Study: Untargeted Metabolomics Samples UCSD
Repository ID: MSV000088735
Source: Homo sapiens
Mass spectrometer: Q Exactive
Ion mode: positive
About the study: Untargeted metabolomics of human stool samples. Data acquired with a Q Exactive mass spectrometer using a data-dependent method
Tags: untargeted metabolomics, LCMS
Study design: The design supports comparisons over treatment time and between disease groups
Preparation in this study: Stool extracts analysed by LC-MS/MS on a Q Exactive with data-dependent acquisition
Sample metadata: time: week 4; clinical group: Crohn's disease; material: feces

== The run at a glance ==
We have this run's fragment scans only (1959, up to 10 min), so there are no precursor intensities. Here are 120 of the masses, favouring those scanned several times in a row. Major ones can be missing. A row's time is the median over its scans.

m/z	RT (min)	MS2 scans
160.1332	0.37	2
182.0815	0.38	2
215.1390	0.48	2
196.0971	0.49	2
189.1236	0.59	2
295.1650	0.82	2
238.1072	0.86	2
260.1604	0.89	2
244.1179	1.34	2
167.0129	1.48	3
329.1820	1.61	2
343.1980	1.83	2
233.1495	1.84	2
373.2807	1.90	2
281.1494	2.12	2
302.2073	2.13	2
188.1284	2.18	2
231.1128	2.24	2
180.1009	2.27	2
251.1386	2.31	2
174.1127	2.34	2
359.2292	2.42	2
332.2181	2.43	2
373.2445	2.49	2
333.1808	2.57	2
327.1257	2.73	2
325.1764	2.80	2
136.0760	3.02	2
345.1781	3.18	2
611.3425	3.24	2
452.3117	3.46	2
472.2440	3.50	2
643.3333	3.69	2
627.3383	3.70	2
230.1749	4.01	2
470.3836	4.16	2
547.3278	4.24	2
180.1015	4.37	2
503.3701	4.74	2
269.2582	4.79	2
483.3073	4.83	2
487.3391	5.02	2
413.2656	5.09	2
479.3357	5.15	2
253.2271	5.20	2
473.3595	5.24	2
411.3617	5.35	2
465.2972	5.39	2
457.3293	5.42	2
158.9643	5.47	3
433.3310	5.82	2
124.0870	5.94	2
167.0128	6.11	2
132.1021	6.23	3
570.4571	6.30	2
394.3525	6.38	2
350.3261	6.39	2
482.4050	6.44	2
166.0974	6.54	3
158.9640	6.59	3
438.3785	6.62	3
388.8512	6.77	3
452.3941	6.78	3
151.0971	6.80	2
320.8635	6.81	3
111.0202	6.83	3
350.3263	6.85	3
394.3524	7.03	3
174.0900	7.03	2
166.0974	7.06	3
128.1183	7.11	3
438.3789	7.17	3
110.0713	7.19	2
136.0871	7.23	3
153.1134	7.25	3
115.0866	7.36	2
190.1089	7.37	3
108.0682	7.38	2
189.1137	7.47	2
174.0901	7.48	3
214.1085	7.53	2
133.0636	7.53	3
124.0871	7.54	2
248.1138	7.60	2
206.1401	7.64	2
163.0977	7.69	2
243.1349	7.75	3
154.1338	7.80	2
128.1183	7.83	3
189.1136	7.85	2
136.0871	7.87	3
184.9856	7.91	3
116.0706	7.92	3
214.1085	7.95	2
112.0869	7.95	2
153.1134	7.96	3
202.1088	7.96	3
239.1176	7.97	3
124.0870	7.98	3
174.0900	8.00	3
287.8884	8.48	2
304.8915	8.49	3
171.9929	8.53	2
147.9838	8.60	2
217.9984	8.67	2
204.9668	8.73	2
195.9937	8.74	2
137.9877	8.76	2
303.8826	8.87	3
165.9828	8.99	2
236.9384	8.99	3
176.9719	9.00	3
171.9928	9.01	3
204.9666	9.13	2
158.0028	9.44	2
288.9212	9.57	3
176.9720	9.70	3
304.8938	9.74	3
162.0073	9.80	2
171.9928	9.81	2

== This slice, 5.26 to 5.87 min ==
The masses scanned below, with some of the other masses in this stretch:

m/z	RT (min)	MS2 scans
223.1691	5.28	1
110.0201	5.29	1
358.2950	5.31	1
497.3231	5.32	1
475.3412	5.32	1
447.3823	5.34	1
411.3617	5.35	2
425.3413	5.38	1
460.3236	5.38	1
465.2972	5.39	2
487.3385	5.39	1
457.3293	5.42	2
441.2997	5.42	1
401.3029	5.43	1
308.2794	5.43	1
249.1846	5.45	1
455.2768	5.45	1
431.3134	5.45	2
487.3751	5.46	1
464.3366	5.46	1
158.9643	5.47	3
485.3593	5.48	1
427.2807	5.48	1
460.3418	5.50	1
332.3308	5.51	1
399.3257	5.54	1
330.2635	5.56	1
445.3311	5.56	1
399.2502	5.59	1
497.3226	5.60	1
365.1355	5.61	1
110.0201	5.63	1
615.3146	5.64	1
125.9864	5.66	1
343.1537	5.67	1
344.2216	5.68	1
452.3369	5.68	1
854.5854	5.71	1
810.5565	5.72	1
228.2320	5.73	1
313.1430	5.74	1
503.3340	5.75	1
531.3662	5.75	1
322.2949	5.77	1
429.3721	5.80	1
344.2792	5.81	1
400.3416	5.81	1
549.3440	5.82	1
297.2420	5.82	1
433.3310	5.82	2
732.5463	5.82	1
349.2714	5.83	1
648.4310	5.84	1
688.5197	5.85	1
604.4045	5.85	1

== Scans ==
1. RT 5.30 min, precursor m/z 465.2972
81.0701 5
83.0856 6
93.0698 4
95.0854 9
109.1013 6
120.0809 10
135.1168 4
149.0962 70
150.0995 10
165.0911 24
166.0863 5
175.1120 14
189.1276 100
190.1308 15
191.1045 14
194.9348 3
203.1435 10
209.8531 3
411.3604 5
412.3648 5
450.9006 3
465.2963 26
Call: Fragments with one fitting formula: 149.0962 C10H13O+, 120.0809 C8H10N+, 109.1013 C8H13+, 95.0854 C7H11+, 83.0856 C6H11+, 81.0701 C6H9+. Ranked ion formulas (unconfirmed): C25H41N2O6+, score 0.09. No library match.

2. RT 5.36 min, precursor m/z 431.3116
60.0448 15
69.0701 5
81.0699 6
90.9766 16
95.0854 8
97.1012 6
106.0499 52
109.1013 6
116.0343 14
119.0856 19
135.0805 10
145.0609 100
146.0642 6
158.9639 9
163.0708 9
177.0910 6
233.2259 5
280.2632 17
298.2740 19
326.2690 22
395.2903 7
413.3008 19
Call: Likely formula C22H42N2O6 ([M+H]+, ion C22H43N2O6+). Confidence 0.98.
Assigned peaks:
- m/z 413.3008 C22H41N2O5+
- m/z 395.2903 C22H39N2O4+
- m/z 326.2690 C19H36NO3+
- m/z 298.2740 C18H36NO2+
- m/z 280.2632 C18H34NO+
- m/z 233.2259 C17H29+
- m/z 177.0910 C11H13O2+
- m/z 163.0708 C5H11N2O4+
- m/z 145.0609 C5H9N2O3+
- m/z 135.0805 C9H11O+
- m/z 119.0856 C9H11+
- m/z 116.0343 C4H6NO3+
- m/z 109.1013 C8H13+
- m/z 106.0499 C3H8NO3+
- m/z 97.1012 C7H13+
- m/z 95.0854 C7H11+
- m/z 81.0699 C6H9+
- m/z 69.0701 C5H9+
- m/z 60.0448 C2H6NO+

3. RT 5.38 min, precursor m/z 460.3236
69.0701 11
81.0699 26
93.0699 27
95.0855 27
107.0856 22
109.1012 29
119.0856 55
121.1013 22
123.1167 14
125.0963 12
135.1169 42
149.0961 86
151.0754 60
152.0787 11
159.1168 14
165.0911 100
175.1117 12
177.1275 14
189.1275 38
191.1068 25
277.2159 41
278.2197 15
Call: Fragments with one fitting formula: 159.1168 C12H15+, 149.0961 C10H13O+, 135.1169 C10H15+, 125.0963 C8H13O+, 123.1167 C9H15+, 121.1013 C9H13+, 119.0856 C9H11+, 109.1012 C8H13+, 107.0856 C8H11+, 95.0855 C7H11+, 93.0699 C7H9+, 81.0699 C6H9+, 69.0701 C5H9+. Ranked ion formulas (unconfirmed): C28H46NO2S+, score 0.11. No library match.

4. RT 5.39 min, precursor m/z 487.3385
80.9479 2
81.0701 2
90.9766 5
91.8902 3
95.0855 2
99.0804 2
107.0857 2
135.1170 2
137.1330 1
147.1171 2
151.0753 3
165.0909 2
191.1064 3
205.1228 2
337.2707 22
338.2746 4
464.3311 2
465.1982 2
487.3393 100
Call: Fragments with one fitting formula: 147.1171 C11H15+, 137.1330 C10H17+, 135.1170 C10H15+, 107.0857 C8H11+, 99.0804 C6H11O+, 95.0855 C7H11+, 81.0701 C6H9+. Formula: undetermined. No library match.

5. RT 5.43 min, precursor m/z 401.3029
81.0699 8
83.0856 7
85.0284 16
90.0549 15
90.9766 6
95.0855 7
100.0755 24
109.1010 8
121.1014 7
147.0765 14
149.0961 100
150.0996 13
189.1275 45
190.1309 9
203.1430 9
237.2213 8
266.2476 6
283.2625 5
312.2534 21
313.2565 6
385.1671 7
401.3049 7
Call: Fragments with one fitting formula: 149.0961 C10H13O+, 147.0765 C5H11N2O3+, 121.1014 C9H13+, 109.1010 C8H13+, 100.0755 C5H10NO+, 95.0855 C7H11+, 90.0549 C3H8NO2+, 85.0284 C4H5O2+, 83.0856 C6H11+, 81.0699 C6H9+. Formula: undetermined. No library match.

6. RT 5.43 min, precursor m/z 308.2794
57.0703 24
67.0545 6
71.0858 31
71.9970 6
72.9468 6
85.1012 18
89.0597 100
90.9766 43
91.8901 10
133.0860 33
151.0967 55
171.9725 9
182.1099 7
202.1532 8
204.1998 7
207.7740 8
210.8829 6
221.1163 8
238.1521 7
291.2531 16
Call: Likely formula C16H34O4 ([M+NH4]+, ion C16H38NO4+). Confidence 0.95.
Assigned peaks:
- m/z 291.2531 C16H35O4+
- m/z 151.0967 C6H15O4+
- m/z 85.1012 C6H13+
- m/z 71.0858 C5H11+
- m/z 67.0545 C5H7+
- m/z 57.0703 C4H9+
Structure candidates for C16H34O4 [M+NH4]+, most likely first:
- 2-[2-(2-decoxyethoxy)ethoxy]ethanol, CCCCCCCCCCOCCOCCOCCO, p=0.49
- 2-[2-[2-(8-methylnonoxy)ethoxy]ethoxy]ethanol, CC(C)CCCCCCCOCCOCCOCCO, p=0.14
- 2-[2-[2-(3-methylnonoxy)ethoxy]ethoxy]ethanol, CCCCCCC(C)CCOCCOCCOCCO, p=0.06
- 2-[2-[2-(7-methylnonoxy)ethoxy]ethoxy]ethanol, CCC(C)CCCCCCOCCOCCOCCO, p=0.04
- not listed, p=0.27

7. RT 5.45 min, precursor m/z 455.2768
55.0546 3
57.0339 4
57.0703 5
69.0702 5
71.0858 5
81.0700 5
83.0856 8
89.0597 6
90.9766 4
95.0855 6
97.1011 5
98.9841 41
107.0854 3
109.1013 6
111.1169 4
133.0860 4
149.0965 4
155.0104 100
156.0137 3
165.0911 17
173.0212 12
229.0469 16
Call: Composition C21H44O8P+; not identified further. Confidence 0.98. Likely class: Glycerophospholipids.
Assigned peaks:
- m/z 229.0469 C6H14O7P+
- m/z 173.0212 C3H10O6P+
- m/z 165.0911 C10H13O2+
- m/z 155.0104 C3H8O5P+
- m/z 109.1013 C8H13+
- m/z 98.9841 H4O4P+
- m/z 97.1011 C7H13+
- m/z 95.0855 C7H11+
- m/z 89.0597 C4H9O2+
- m/z 83.0856 C6H11+
- m/z 81.0700 C6H9+
- m/z 71.0858 C5H11+
- m/z 69.0702 C5H9+
- m/z 57.0703 C4H9+

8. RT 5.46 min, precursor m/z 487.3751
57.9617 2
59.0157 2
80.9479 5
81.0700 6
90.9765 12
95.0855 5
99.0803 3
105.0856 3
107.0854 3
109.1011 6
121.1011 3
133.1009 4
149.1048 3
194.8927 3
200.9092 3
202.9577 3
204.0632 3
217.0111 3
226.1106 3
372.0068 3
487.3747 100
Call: Best ion formula, uncertain: C29H52NaO4+. This ion alone may not settle the call.

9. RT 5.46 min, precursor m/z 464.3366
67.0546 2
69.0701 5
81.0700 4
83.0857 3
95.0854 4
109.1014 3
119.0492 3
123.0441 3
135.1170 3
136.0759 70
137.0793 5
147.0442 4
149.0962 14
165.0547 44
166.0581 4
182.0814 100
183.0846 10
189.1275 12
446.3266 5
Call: Likely formula C27H45NO5 ([M+H]+, ion C27H46NO5+). Confidence 0.99.
Assigned peaks:
- m/z 446.3266 C27H44NO4+
- m/z 189.1275 C13H17O+
- m/z 182.0814 C9H12NO3+
- m/z 165.0547 C9H9O3+
- m/z 149.0962 C10H13O+
- m/z 136.0759 C8H10NO+
- m/z 95.0854 C7H11+
- m/z 69.0701 C5H9+

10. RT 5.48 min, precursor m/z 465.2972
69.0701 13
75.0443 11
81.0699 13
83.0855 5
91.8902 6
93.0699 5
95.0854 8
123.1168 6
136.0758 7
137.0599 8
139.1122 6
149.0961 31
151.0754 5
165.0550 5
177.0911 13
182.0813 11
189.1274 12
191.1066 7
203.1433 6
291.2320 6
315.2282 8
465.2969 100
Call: Likely formula C28H42O4 ([M+Na]+, ion C28H42NaO4+). Confidence 0.92. Likely class: Prenol lipids. This ion alone may not settle the call.
Assigned peaks:
- m/z 465.2969 precursor
- m/z 291.2320 C19H31O2+
- m/z 203.1433 C14H19O+
- m/z 191.1066 C12H15O2+
- m/z 189.1274 C13H17O+
- m/z 177.0911 C11H13O2+
- m/z 165.0550 C9H9O3+
- m/z 151.0754 C9H11O2+
- m/z 149.0961 C10H13O+
- m/z 139.1122 C9H15O+
- m/z 137.0599 C8H9O2+
- m/z 123.1168 C9H15+
- m/z 95.0854 C7H11+
- m/z 93.0699 C7H9+
- m/z 83.0855 C6H11+
- m/z 81.0699 C6H9+
- m/z 75.0443 C3H7O2+
- m/z 69.0701 C5H9+

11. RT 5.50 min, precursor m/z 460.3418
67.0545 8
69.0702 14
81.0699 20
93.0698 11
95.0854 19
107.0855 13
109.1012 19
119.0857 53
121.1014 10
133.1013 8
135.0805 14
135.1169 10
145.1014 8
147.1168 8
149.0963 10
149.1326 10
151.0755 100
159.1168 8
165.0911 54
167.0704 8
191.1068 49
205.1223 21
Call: Composition C28H46NO4+; not identified further. Confidence 1.00.
Assigned peaks:
- m/z 205.1223 C13H17O2+
- m/z 191.1068 C12H15O2+
- m/z 167.0704 C9H11O3+
- m/z 165.0911 C10H13O2+
- m/z 159.1168 C12H15+
- m/z 151.0755 C9H11O2+
- m/z 149.1326 C11H17+
- m/z 149.0963 C10H13O+
- m/z 147.1168 C11H15+
- m/z 145.1014 C11H13+
- m/z 135.1169 C10H15+
- m/z 135.0805 C9H11O+
- m/z 133.1013 C10H13+
- m/z 121.1014 C9H13+
- m/z 119.0857 C9H11+
- m/z 109.1012 C8H13+
- m/z 107.0855 C8H11+
- m/z 95.0854 C7H11+
- m/z 93.0698 C7H9+
- m/z 81.0699 C6H9+
- m/z 69.0702 C5H9+
- m/z 67.0545 C5H7+

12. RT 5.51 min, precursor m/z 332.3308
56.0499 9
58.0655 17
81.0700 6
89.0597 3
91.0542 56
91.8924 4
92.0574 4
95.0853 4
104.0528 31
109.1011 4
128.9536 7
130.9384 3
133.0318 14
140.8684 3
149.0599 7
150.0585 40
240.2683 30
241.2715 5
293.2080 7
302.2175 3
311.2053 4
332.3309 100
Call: Composition C23H42N+; not identified further. Confidence 1.00.
Assigned peaks:
- m/z 332.3309 precursor
- m/z 240.2683 C16H34N+
- m/z 109.1011 C8H13+
- m/z 95.0853 C7H11+
- m/z 91.0542 C7H7+
- m/z 81.0700 C6H9+
- m/z 58.0655 C3H8N+
- m/z 56.0499 C3H6N+

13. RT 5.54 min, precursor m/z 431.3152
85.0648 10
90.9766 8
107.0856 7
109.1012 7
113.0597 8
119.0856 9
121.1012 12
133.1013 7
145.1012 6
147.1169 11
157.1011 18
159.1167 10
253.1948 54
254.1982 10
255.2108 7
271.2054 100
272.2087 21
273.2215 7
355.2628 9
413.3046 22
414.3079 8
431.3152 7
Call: Composition C27H43O4+; not identified further. Confidence 1.00.
Assigned peaks:
- m/z 431.3152 precursor
- m/z 413.3046 C27H41O3+
- m/z 355.2628 C24H35O2+
- m/z 273.2215 C19H29O+
- m/z 271.2054 C19H27O+
- m/z 255.2108 C19H27+
- m/z 253.1948 C19H25+
- m/z 159.1167 C12H15+
- m/z 157.1011 C12H13+
- m/z 147.1169 C11H15+
- m/z 145.1012 C11H13+
- m/z 133.1013 C10H13+
- m/z 121.1012 C9H13+
- m/z 119.0856 C9H11+
- m/z 113.0597 C6H9O2+
- m/z 109.1012 C8H13+
- m/z 107.0856 C8H11+
- m/z 85.0648 C5H9O+

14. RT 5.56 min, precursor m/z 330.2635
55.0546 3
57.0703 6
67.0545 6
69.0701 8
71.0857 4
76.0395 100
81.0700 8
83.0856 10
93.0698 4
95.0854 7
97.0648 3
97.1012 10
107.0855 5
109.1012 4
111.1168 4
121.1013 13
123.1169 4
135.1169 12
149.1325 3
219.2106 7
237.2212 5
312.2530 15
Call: Putatively 3-hydroxyhexadecanoyl glycine (C18H35NO4, [M+H]+): CCCCCCCCCCCCCC(O)CC(=O)NCC(=O)O Chain isomers are possible.
Assigned peaks:
- m/z 312.2530 C18H34NO3+
- m/z 237.2212 C16H29O+
- m/z 219.2106 C16H27+
- m/z 149.1325 C11H17+
- m/z 135.1169 C10H15+
- m/z 123.1169 C9H15+
- m/z 121.1013 C9H13+
- m/z 111.1168 C8H15+
- m/z 109.1012 C8H13+
- m/z 107.0855 C8H11+
- m/z 97.1012 C7H13+
- m/z 97.0648 C6H9O+
- m/z 95.0854 C7H11+
- m/z 93.0698 C7H9+
- m/z 83.0856 C6H11+
- m/z 81.0700 C6H9+
- m/z 76.0395 C2H6NO2+
- m/z 71.0857 C5H11+
- m/z 69.0701 C5H9+
- m/z 67.0545 C5H7+
- m/z 57.0703 C4H9+
- m/z 55.0546 C4H7+

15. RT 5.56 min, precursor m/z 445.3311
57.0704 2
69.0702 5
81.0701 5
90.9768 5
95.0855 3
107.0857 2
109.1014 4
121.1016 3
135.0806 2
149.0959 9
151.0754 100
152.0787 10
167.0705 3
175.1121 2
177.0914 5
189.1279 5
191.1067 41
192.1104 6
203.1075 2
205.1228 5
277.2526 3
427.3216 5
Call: Composition C28H45O4+; not identified further. Confidence 1.00.
Assigned peaks:
- m/z 427.3216 C28H43O3+
- m/z 205.1228 C13H17O2+
- m/z 191.1067 C12H15O2+
- m/z 189.1279 C13H17O+
- m/z 177.0914 C11H13O2+
- m/z 151.0754 C9H11O2+
- m/z 149.0959 C10H13O+
- m/z 81.0701 C6H9+
- m/z 69.0702 C5H9+

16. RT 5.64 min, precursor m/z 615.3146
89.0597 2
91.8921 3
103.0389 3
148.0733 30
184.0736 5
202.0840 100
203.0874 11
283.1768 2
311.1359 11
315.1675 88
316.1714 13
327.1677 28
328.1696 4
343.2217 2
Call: Likely formula C33H44N4O6 ([M+Na]+, ion C33H44N4NaO6+). Confidence 0.97.
Assigned peaks:
- m/z 327.1677 C17H24N2NaO3+
- m/z 202.0840 C10H13NNaO2+
- m/z 148.0733 C7H11NNaO+
Structure candidates for C33H44N4O6 [M+Na]+, most likely first:
- C=CC1=C(C)C(Cc2[nH]c(CC3=C(CCC(=O)O)C(C)C(=CC4NC(=O)C(C)C4CC)N3)c(CCC(=O)O)c2C)NC1=O, p=0.14
- not listed, p=0.86

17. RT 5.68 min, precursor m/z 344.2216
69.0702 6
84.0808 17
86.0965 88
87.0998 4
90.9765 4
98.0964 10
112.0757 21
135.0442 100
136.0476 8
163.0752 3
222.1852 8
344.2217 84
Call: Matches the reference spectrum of Piperolein B. Formula C21H29NO3, ion [M+H]+, structure O=C(CCCCCCC=Cc1ccc2c(c1)OCO2)N1CCCCC1. No standard was run, so an isomer is possible.
Assigned peaks:
- m/z 344.2217 precursor
- m/z 222.1852 C14H24NO+ (*C=CCCCCCCC(=O)N1CCCCC1)
- m/z 163.0752 C10H11O2+ (*CC=Cc1ccc2c(c1)OCO2)
- m/z 135.0442 C8H7O2+
- m/z 112.0757 C6H10NO+ (*C(=O)N1CCCCC1)
- m/z 98.0964 C6H12N+
- m/z 86.0965 C5H12N+ (*N1CCCCC1)
- m/z 84.0808 C5H10N+ tetrahydropyridinium (piperidine type)
- m/z 69.0702 C5H9+

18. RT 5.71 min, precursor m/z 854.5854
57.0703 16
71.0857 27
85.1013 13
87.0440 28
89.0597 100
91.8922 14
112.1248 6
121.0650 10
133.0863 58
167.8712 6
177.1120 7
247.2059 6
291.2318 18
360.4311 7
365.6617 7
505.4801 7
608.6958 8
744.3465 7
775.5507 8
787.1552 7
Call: Tentatively CCCCCCCCCc1ccc(OCCOCCOCCOCCOCCOCCOCCOCCOCCOCCOCCOCCOCCOCCO)cc1 or a related isomer (C43H80O15, [M+NH4]+). Confidence 0.52.
Assigned peaks:
- m/z 291.2318 C19H31O2+
- m/z 247.2059 C17H27O+
- m/z 177.1120 C8H17O4+
- m/z 133.0863 C6H13O3+
- m/z 121.0650 C8H9O+
- m/z 89.0597 C4H9O2+
- m/z 87.0440 C4H7O2+
- m/z 85.1013 C6H13+
- m/z 71.0857 C5H11+
- m/z 57.0703 C4H9+
Structure candidates for C43H80O15 [M+NH4]+, most likely first:
- CCCCCCCCCc1ccc(OCCOCCOCCOCCOCCOCCOCCOCCOCCOCCOCCOCCOCCOCCO)cc1, p=0.33
- CCC(C)CCC(CC)c1ccc(OCCOCCOCCOCCOCCOCCOCCOCCOCCOCCOCCOCCOCCOCCO)cc1, p=0.06
- CCCCCCC(C)(C)c1ccc(OCCOCCOCCOCCOCCOCCOCCOCCOCCOCCOCCOCCOCCOCCO)cc1, p=0.04
- not listed, p=0.57

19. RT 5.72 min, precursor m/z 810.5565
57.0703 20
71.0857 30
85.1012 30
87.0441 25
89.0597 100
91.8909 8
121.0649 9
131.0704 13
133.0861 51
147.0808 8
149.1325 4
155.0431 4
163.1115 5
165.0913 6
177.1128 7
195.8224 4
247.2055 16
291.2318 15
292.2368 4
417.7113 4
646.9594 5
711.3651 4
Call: Likely formula C41H76O14 ([M+NH4]+, ion C41H80NO14+). Confidence 0.96.
Assigned peaks:
- m/z 291.2318 C19H31O2+
- m/z 247.2055 C17H27O+
- m/z 177.1128 C8H17O4+
- m/z 165.0913 C10H13O2+
- m/z 163.1115 C11H15O+
- m/z 149.1325 C11H17+
- m/z 147.0808 C10H11O+
- m/z 133.0861 C6H13O3+
- m/z 131.0704 C6H11O3+
- m/z 121.0649 C8H9O+
- m/z 89.0597 C4H9O2+
- m/z 87.0441 C4H7O2+
- m/z 85.1012 C6H13+
- m/z 71.0857 C5H11+
- m/z 57.0703 C4H9+
Structure candidates for C41H76O14 [M+NH4]+, most likely first:
- CCCCCCCCCc1ccc(OCCOCCOCCOCCOCCOCCOCCOCCOCCOCCOCCOCCOCCO)cc1, p=0.44
- CCCCCC(C)(CC)c1ccc(OCCOCCOCCOCCOCCOCCOCCOCCOCCOCCOCCOCCOCCO)cc1, p=0.04
- CCCCCCC(C)(C)c1ccc(OCCOCCOCCOCCOCCOCCOCCOCCOCCOCCOCCOCCOCCO)cc1, p=0.04
- CCC(C)CCC(CC)c1ccc(OCCOCCOCCOCCOCCOCCOCCOCCOCCOCCOCCOCCOCCO)cc1, p=0.03
- not listed, p=0.45

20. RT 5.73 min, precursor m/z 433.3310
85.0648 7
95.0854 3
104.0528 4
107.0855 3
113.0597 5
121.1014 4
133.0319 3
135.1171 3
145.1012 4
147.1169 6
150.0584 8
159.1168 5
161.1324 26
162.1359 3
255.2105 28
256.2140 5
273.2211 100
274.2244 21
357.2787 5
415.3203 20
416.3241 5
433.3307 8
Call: Likely formula C27H44O4 ([M+H]+, ion C27H45O4+). Confidence 0.96.
Assigned peaks:
- m/z 433.3307 precursor
- m/z 415.3203 C27H43O3+
- m/z 357.2787 C24H37O2+
- m/z 273.2211 C19H29O+
- m/z 255.2105 C19H27+
- m/z 161.1324 C12H17+
- m/z 159.1168 C12H15+
- m/z 147.1169 C11H15+
- m/z 145.1012 C11H13+
- m/z 113.0597 C6H9O2+
- m/z 85.0648 C5H9O+

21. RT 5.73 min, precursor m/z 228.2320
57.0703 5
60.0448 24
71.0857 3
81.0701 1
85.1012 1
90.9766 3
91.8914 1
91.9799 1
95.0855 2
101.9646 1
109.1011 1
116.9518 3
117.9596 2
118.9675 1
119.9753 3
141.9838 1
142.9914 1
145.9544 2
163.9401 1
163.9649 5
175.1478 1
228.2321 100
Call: Likely formula C14H29NO ([M+H]+, ion C14H30NO+). Confidence 0.93.
Assigned peaks:
- m/z 228.2321 precursor
- m/z 95.0855 C7H11+
- m/z 85.1012 C6H13+
- m/z 81.0701 C6H9+
- m/z 71.0857 C5H11+
- m/z 60.0448 C2H6NO+
- m/z 57.0703 C4H9+
Structure candidates for C14H29NO [M+H]+, most likely first:
- N-dodecylacetamide, CCCCCCCCCCCCNC(C)=O, p=0.36
- not listed, p=0.64

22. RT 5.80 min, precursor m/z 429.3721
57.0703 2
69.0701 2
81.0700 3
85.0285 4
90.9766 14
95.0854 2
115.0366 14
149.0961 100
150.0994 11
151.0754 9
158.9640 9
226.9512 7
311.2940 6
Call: Composition C29H49O2+; not identified further. Confidence 0.92. Likely class: Prenol lipids.
Assigned peaks:
- m/z 311.2940 C20H39O2+
- m/z 151.0754 C9H11O2+
- m/z 149.0961 C10H13O+
Structure candidates for C29H48O2 [M+H]+, most likely first:
- CC(=CCCC(C)CCCC1(C)CCc2c(C)c(O)c(C)c(C)c2O1)CCCC(C)C, p=0.10
- Cc1cc(C)c2c(c1C)OC(C)(CCCC(C)CCCC(C)CCCC1(C)CO1)CC2 (in silico), p=0.03
- not listed, p=0.87

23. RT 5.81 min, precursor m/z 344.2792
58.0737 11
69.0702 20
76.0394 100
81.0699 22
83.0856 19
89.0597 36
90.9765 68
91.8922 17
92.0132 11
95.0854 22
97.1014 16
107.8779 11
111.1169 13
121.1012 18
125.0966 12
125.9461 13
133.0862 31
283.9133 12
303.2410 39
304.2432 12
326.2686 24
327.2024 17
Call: Composition C19H38NO4+; not identified further. Confidence 1.00. Likely class: Carboxylic acids and derivatives.
Assigned peaks:
- m/z 326.2686 C19H36NO3+
- m/z 125.0966 C8H13O+
- m/z 121.1012 C9H13+
- m/z 111.1169 C8H15+
- m/z 97.1014 C7H13+
- m/z 95.0854 C7H11+
- m/z 83.0856 C6H11+
- m/z 81.0699 C6H9+
- m/z 76.0394 C2H6NO2+
- m/z 69.0702 C5H9+

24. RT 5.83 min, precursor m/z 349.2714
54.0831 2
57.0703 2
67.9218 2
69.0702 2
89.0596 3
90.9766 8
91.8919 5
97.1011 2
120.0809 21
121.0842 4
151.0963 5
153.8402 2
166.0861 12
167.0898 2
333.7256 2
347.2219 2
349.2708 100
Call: Fragments with one fitting formula: 120.0809 C8H10N+, 97.1011 C7H13+, 89.0596 C4H9O2+, 69.0702 C5H9+, 57.0703 C4H9+. Possible markers: 120.0809 (phenylalanine immonium). Formula: undetermined. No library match.

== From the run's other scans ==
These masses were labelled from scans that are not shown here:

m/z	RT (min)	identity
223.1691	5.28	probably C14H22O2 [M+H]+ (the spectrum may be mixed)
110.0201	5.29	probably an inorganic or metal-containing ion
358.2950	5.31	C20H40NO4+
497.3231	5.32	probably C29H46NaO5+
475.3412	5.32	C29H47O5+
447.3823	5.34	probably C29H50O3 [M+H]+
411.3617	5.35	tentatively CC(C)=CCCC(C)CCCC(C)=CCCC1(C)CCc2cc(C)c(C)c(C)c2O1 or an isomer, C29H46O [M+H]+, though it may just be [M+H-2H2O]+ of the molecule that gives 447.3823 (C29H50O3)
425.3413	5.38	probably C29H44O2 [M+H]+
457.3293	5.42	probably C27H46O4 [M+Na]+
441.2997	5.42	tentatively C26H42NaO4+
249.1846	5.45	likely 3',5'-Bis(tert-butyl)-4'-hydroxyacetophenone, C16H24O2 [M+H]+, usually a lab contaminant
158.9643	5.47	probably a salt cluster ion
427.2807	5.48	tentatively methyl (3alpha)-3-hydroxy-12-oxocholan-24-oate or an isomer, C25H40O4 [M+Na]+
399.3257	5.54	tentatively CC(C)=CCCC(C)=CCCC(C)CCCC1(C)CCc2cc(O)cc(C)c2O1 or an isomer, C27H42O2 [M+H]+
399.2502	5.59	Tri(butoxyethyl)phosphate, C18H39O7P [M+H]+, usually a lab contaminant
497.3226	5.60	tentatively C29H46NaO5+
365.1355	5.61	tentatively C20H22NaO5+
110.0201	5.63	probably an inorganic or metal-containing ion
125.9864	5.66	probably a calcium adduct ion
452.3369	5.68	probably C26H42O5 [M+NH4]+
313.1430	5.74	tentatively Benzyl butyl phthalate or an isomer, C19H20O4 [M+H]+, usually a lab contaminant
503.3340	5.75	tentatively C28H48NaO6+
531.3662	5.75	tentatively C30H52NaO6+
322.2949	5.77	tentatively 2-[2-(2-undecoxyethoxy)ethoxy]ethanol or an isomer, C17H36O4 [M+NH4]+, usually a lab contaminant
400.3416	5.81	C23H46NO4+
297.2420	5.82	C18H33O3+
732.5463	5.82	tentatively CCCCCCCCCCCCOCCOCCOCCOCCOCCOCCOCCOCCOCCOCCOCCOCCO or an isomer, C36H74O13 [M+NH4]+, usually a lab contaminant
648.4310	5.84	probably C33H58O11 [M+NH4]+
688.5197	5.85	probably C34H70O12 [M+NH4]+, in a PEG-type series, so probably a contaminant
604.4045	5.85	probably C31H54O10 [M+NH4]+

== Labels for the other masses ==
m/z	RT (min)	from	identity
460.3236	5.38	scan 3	unknown
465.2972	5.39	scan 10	probably C28H42O4 [M+Na]+
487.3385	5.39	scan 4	unknown
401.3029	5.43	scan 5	unknown
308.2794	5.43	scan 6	probably C16H34O4 [M+NH4]+
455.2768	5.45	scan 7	C21H44O8P+
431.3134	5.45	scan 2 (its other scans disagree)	probably C22H42N2O6 [M+H]+
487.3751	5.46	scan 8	tentatively C29H52NaO4+
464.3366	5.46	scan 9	probably C27H45NO5 [M+H]+
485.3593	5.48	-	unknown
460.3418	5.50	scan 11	C28H46NO4+
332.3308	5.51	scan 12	C23H42N+
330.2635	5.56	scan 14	putatively 3-hydroxyhexadecanoyl glycine or an isomer, C18H35NO4 [M+H]+
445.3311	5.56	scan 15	C28H45O4+
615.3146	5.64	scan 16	probably C33H44N4O6 [M+Na]+
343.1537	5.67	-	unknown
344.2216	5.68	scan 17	putatively Piperolein B, C21H29NO3 [M+H]+
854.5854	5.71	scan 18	tentatively CCCCCCCCCc1ccc(OCCOCCOCCOCCOCCOCCOCCOCCOCCOCCOCCOCCOCCOCCO)cc1 or an isomer, C43H80O15 [M+NH4]+, usually a lab contaminant
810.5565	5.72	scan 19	probably C41H76O14 [M+NH4]+
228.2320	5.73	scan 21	probably C14H29NO [M+H]+
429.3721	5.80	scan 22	C29H49O2+
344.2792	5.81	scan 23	C19H38NO4+
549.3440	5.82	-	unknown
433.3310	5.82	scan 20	probably C27H44O4 [M+H]+
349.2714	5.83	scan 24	unknown